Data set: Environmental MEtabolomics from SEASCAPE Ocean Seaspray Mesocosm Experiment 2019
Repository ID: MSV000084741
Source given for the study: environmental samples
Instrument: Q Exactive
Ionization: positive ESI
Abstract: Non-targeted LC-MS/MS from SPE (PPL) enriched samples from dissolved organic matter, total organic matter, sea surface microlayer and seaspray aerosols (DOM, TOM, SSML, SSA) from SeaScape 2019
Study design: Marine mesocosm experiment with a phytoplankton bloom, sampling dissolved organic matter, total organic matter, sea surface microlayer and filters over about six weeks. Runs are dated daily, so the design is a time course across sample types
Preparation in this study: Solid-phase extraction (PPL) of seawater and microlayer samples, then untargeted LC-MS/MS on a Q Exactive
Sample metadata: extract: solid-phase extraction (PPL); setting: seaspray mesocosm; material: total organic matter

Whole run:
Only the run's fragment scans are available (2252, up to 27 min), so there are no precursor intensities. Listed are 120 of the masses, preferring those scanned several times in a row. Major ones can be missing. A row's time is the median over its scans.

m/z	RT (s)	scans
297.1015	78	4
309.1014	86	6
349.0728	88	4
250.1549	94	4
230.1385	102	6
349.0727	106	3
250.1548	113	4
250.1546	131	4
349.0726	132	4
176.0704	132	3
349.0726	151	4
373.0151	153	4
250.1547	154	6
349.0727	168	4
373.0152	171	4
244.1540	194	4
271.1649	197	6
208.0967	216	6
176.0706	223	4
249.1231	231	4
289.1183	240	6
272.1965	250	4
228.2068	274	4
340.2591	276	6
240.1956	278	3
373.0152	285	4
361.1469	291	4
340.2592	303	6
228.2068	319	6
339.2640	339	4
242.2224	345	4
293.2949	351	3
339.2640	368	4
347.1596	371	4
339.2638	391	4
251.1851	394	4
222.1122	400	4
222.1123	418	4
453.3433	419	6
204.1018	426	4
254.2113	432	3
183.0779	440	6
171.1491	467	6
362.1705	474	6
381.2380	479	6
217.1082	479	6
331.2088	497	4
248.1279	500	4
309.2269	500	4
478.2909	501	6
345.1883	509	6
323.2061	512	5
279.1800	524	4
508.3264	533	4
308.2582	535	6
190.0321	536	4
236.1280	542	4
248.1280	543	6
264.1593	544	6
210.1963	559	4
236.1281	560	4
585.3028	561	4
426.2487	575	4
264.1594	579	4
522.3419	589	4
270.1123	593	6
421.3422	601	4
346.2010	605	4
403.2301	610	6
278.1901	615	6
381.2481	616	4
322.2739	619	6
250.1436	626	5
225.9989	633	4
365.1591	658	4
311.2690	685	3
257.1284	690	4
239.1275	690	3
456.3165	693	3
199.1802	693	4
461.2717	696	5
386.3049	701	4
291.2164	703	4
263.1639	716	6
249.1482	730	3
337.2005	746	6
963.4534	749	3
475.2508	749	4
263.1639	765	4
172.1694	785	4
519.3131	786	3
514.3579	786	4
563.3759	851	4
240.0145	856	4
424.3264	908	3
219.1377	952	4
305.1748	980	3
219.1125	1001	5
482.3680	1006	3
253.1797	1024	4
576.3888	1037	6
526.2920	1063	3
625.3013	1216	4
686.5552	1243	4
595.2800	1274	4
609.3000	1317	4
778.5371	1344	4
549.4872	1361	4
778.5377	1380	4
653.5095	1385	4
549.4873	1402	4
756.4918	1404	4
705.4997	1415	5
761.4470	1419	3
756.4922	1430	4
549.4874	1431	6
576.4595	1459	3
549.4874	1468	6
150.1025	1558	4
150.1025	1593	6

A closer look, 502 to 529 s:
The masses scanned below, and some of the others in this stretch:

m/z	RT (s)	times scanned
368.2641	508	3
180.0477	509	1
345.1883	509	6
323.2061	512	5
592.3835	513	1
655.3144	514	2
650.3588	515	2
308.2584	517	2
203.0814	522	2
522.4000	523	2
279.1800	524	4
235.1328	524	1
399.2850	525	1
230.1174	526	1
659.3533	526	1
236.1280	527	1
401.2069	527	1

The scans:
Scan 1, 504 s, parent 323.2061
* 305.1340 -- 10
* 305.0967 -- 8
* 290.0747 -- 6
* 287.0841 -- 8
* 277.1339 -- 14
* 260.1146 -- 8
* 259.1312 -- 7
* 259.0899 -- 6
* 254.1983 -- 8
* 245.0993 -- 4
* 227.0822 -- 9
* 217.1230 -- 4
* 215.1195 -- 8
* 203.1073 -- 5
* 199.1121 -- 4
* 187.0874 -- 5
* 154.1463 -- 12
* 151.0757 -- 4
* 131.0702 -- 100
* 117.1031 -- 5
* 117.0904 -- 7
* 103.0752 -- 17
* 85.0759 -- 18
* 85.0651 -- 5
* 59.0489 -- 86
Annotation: Assigned ions: 131.0702 C6H11O3+, 59.0489 C3H7O+. C15H31O7+; most likely C15H30O7 as [M+H]+. No structure assigned. Confidence 0.83.
Structure candidates for C15H30O7 [M+H]+, most likely first: CC(O)COC(C)COC(C)COC(C)COC(C)C(=O)O (in silico), p=0.14; other, p=0.86

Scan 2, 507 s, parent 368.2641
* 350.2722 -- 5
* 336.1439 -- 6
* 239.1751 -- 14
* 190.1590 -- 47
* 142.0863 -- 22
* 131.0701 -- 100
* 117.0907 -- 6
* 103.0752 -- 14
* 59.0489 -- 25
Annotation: Fragment formulas: 190.1590 C13H20N+, 131.0701 C6H11O3+. Ion formula probably C17H38NO7+. Confidence 0.66.

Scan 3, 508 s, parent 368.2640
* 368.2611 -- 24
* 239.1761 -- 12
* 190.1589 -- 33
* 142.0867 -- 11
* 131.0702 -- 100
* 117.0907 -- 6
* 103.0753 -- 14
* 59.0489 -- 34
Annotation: Peaks explained: 190.1589 C13H20N+, 131.0702 C6H11O3+, 103.0753 C5H11O2+, 59.0489 C3H7O+. Ion formula probably C17H38NO7+. Confidence 0.66.

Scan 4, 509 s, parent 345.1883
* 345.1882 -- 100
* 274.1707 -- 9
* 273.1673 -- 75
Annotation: Elutes with scan 1, and the two masses fit one molecule, C15H30O7, as [M+H]+ there and [M+Na]+ here. That would make the ion C15H30NaO7+.
Structure candidates for C15H30O7 [M+Na]+, most likely first: CC(O)COC(C)COC(C)COC(C)COCCC(=O)O, p=0.22; CC(O)COC(C)COC(C)COC(C)COC(C)C(=O)O (in silico), p=0.12; CCCCOCCOCCOCCOCCOCCC(=O)O, p=0.07; other, p=0.59

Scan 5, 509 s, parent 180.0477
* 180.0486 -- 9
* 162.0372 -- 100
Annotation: Composition C9H10NOS+; not identified further. Confidence 1.00.
Structure candidates for C9H9NOS [M+H]+, most likely first: 1-(1,3-benzothiazol-2-yl)ethanol, CC(O)c1nc2ccccc2s1, p=0.13; 2-oxo-N-phenylpropanethioamide, CC(=O)C(=S)Nc1ccccc1, p=0.03; other, p=0.84

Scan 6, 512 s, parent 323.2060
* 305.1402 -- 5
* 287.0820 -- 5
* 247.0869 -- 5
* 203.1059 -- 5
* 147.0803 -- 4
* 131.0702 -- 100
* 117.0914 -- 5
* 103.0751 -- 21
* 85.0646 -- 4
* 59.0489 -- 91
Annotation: Peaks explained: 131.0702 C6H11O3+, 59.0489 C3H7O+. C15H31O7+; most likely C15H30O7 as [M+H]+. No structure assigned. Confidence 0.86.
Structure candidates for C15H30O7 [M+H]+, most likely first: CC(O)COC(C)COC(C)COC(C)COC(C)C(=O)O (in silico), p=0.14; other, p=0.86

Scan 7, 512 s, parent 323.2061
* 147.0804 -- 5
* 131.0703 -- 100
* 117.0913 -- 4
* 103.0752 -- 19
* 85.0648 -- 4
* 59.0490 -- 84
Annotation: Fragment formulas: 147.0804 C10H11O+, 131.0703 C6H11O3+, 117.0913 C6H13O2+, 103.0752 C5H11O2+, 85.0648 C5H9O+, 59.0490 C3H7O+. C15H31O7+; most likely C15H30O7 as [M+H]+. No structure assigned. Confidence 0.95.
Structure candidates for C15H30O7 [M+H]+, most likely first: CC(O)COC(C)COC(C)COC(C)COC(C)C(=O)O (in silico), p=0.16; CC(O)COC(C)COC(C)COC(C)COCCC(=O)O, p=0.03; other, p=0.81

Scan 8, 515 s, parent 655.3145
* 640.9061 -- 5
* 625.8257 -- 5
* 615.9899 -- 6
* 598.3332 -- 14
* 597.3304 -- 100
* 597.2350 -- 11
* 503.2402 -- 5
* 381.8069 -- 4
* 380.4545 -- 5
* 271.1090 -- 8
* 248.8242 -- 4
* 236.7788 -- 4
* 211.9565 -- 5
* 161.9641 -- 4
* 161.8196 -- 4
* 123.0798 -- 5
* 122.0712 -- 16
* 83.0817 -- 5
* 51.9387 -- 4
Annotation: Composition C27H52NaO16+; not identified further. Another ion of the same compound would help confirm this.

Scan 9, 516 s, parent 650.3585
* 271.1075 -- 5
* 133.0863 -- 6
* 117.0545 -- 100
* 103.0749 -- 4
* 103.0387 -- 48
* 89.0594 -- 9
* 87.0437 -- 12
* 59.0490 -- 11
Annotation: Assigned product ions: 117.0545 C5H9O3+, 103.0387 C4H7O3+. Likely COC(=O)COCCOCCOCCOCCOCCOCCOCCOCCOCCOCCOCCOCC(=O)O (C27H52O16, [M+NH4]+). Confidence 0.71. Likely class: Carboxylic acids and derivatives.
Structure candidates for C27H52O16 [M+NH4]+, most likely first: COC(=O)COCCOCCOCCOCCOCCOCCOCCOCCOCCOCCOCCOCC(=O)O, p=0.71; other, p=0.29

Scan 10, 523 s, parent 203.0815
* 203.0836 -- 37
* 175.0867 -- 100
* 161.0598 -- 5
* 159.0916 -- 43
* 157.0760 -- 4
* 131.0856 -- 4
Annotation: Peaks explained: 175.0867 C10H11N2O+, 161.0598 C10H9O2+, 159.0916 C10H11N2+, 157.0760 C10H9N2+, 131.0856 C10H11+. Composition C11H11N2O2+; not identified further. Confidence 1.00.

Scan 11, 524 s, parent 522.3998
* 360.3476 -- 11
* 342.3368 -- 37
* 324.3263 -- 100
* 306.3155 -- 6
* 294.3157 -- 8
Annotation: Assigned ions: 360.3476 C21H46NO3+, 342.3368 C21H44NO2+, 324.3263 C21H42NO+, 294.3157 C20H40N+. C27H56NO8+; most likely C27H55NO8 as [M+H]+. No structure assigned. Confidence 0.96.

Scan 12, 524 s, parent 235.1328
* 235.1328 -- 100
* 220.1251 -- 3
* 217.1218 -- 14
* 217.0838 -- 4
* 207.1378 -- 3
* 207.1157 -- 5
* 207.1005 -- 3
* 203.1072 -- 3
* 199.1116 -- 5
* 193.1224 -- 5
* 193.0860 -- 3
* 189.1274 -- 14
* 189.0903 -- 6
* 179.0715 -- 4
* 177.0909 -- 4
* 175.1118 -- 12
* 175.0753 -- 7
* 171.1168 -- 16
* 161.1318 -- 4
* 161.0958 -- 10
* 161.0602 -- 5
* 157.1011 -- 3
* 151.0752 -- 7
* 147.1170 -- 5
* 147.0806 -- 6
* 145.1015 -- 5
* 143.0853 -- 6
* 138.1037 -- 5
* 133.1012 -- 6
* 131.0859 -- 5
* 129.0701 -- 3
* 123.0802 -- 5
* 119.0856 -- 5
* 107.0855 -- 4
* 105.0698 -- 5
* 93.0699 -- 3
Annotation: Fragment formulas: 217.1218 C14H17O2+, 189.1274 C13H17O+, 175.1118 C12H15O+, 171.1168 C13H15+. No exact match. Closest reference: Terrecyclic Acid, C=C1C(=O)CC2C3CCC(C(=O)O)C12CC3(C)C ([M+H]+ 249.1485), shifted by -14.0157 (-CH2). Formula C14H18O3, [M+H]+. Treat the relationship as a lead only.

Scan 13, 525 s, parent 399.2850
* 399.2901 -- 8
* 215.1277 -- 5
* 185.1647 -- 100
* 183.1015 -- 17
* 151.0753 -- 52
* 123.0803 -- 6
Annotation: Fragment formulas: 185.1647 C10H21N2O+, 183.1015 C10H15O3+, 151.0753 C9H11O2+. Ion C21H39N2O5+; neutral C21H38N2O5, RDBE 4; structure open.

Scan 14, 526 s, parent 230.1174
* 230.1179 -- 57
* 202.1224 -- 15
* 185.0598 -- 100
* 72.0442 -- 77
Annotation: Assigned product ions: 202.1224 C13H16NO+, 185.0598 C12H9O2+, 72.0442 C3H6NO+. C14H16NO2+; most likely C14H15NO2 as [M+H]+. No structure assigned. Confidence 0.99.
Structure candidates for C14H15NO2 [M+H]+, most likely first: Cc1oc(-c2ccccc2)cc1C(=O)N(C)C (in silico), p=0.15; other, p=0.85

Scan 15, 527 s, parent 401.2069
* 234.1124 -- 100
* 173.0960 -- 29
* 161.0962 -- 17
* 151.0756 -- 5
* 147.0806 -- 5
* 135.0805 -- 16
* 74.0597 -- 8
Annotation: Assigned product ions: 234.1124 C13H16NO3+, 173.0960 C12H13O+, 161.0962 C11H13O+, 135.0805 C9H11O+. C22H29N2O5+; most likely C22H28N2O5 as [M+H]+. No structure assigned. Confidence 0.86.
Structure candidates for C22H28N2O5 [M+H]+, most likely first: CC(Cc1ccc(OCC2CNC(=O)O2)cc1)NCC(O)COc1ccccc1 (in silico), p=0.20; other, p=0.80

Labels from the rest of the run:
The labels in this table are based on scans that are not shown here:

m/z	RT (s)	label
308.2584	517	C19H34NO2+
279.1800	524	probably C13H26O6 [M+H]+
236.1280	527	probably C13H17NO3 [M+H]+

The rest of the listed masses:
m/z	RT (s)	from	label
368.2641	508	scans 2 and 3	tentatively C17H38NO7+
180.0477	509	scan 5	C9H10NOS+
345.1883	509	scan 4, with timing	probably [M+Na]+ of the molecule that gives 323.2061 (C15H30O7)
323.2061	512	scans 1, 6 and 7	probably C15H30O7 [M+H]+
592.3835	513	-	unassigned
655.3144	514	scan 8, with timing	probably [M+Na]+ of the molecule that gives 650.3588 (C27H52O16), usually a lab contaminant
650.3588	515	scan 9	likely COC(=O)COCCOCCOCCOCCOCCOCCOCCOCCOCCOCCOCCOCC(=O)O, C27H52O16 [M+NH4]+, usually a lab contaminant
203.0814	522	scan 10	C11H11N2O2+
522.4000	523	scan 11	probably C27H55NO8 [M+H]+
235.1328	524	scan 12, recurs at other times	probably C14H18O3 [M+H]+ (perhaps background, or a peak's tail)
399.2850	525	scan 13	C21H39N2O5+
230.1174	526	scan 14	probably C14H15NO2 [M+H]+
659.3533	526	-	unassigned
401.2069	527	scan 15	probably C22H28N2O5 [M+H]+

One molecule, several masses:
- At 512 s, 2 masses probably come from one molecule, C15H30O7: 323.2061 [M+H]+ and 345.1883 [M+Na]+.
- At 515 s, 2 masses probably come from one molecule, likely COC(=O)COCCOCCOCCOCCOCCOCCOCCOCCOCCOCCOCCOCC(=O)O (C27H52O16), usually a lab contaminant: 650.3588 [M+NH4]+ and 655.3144 [M+Na]+.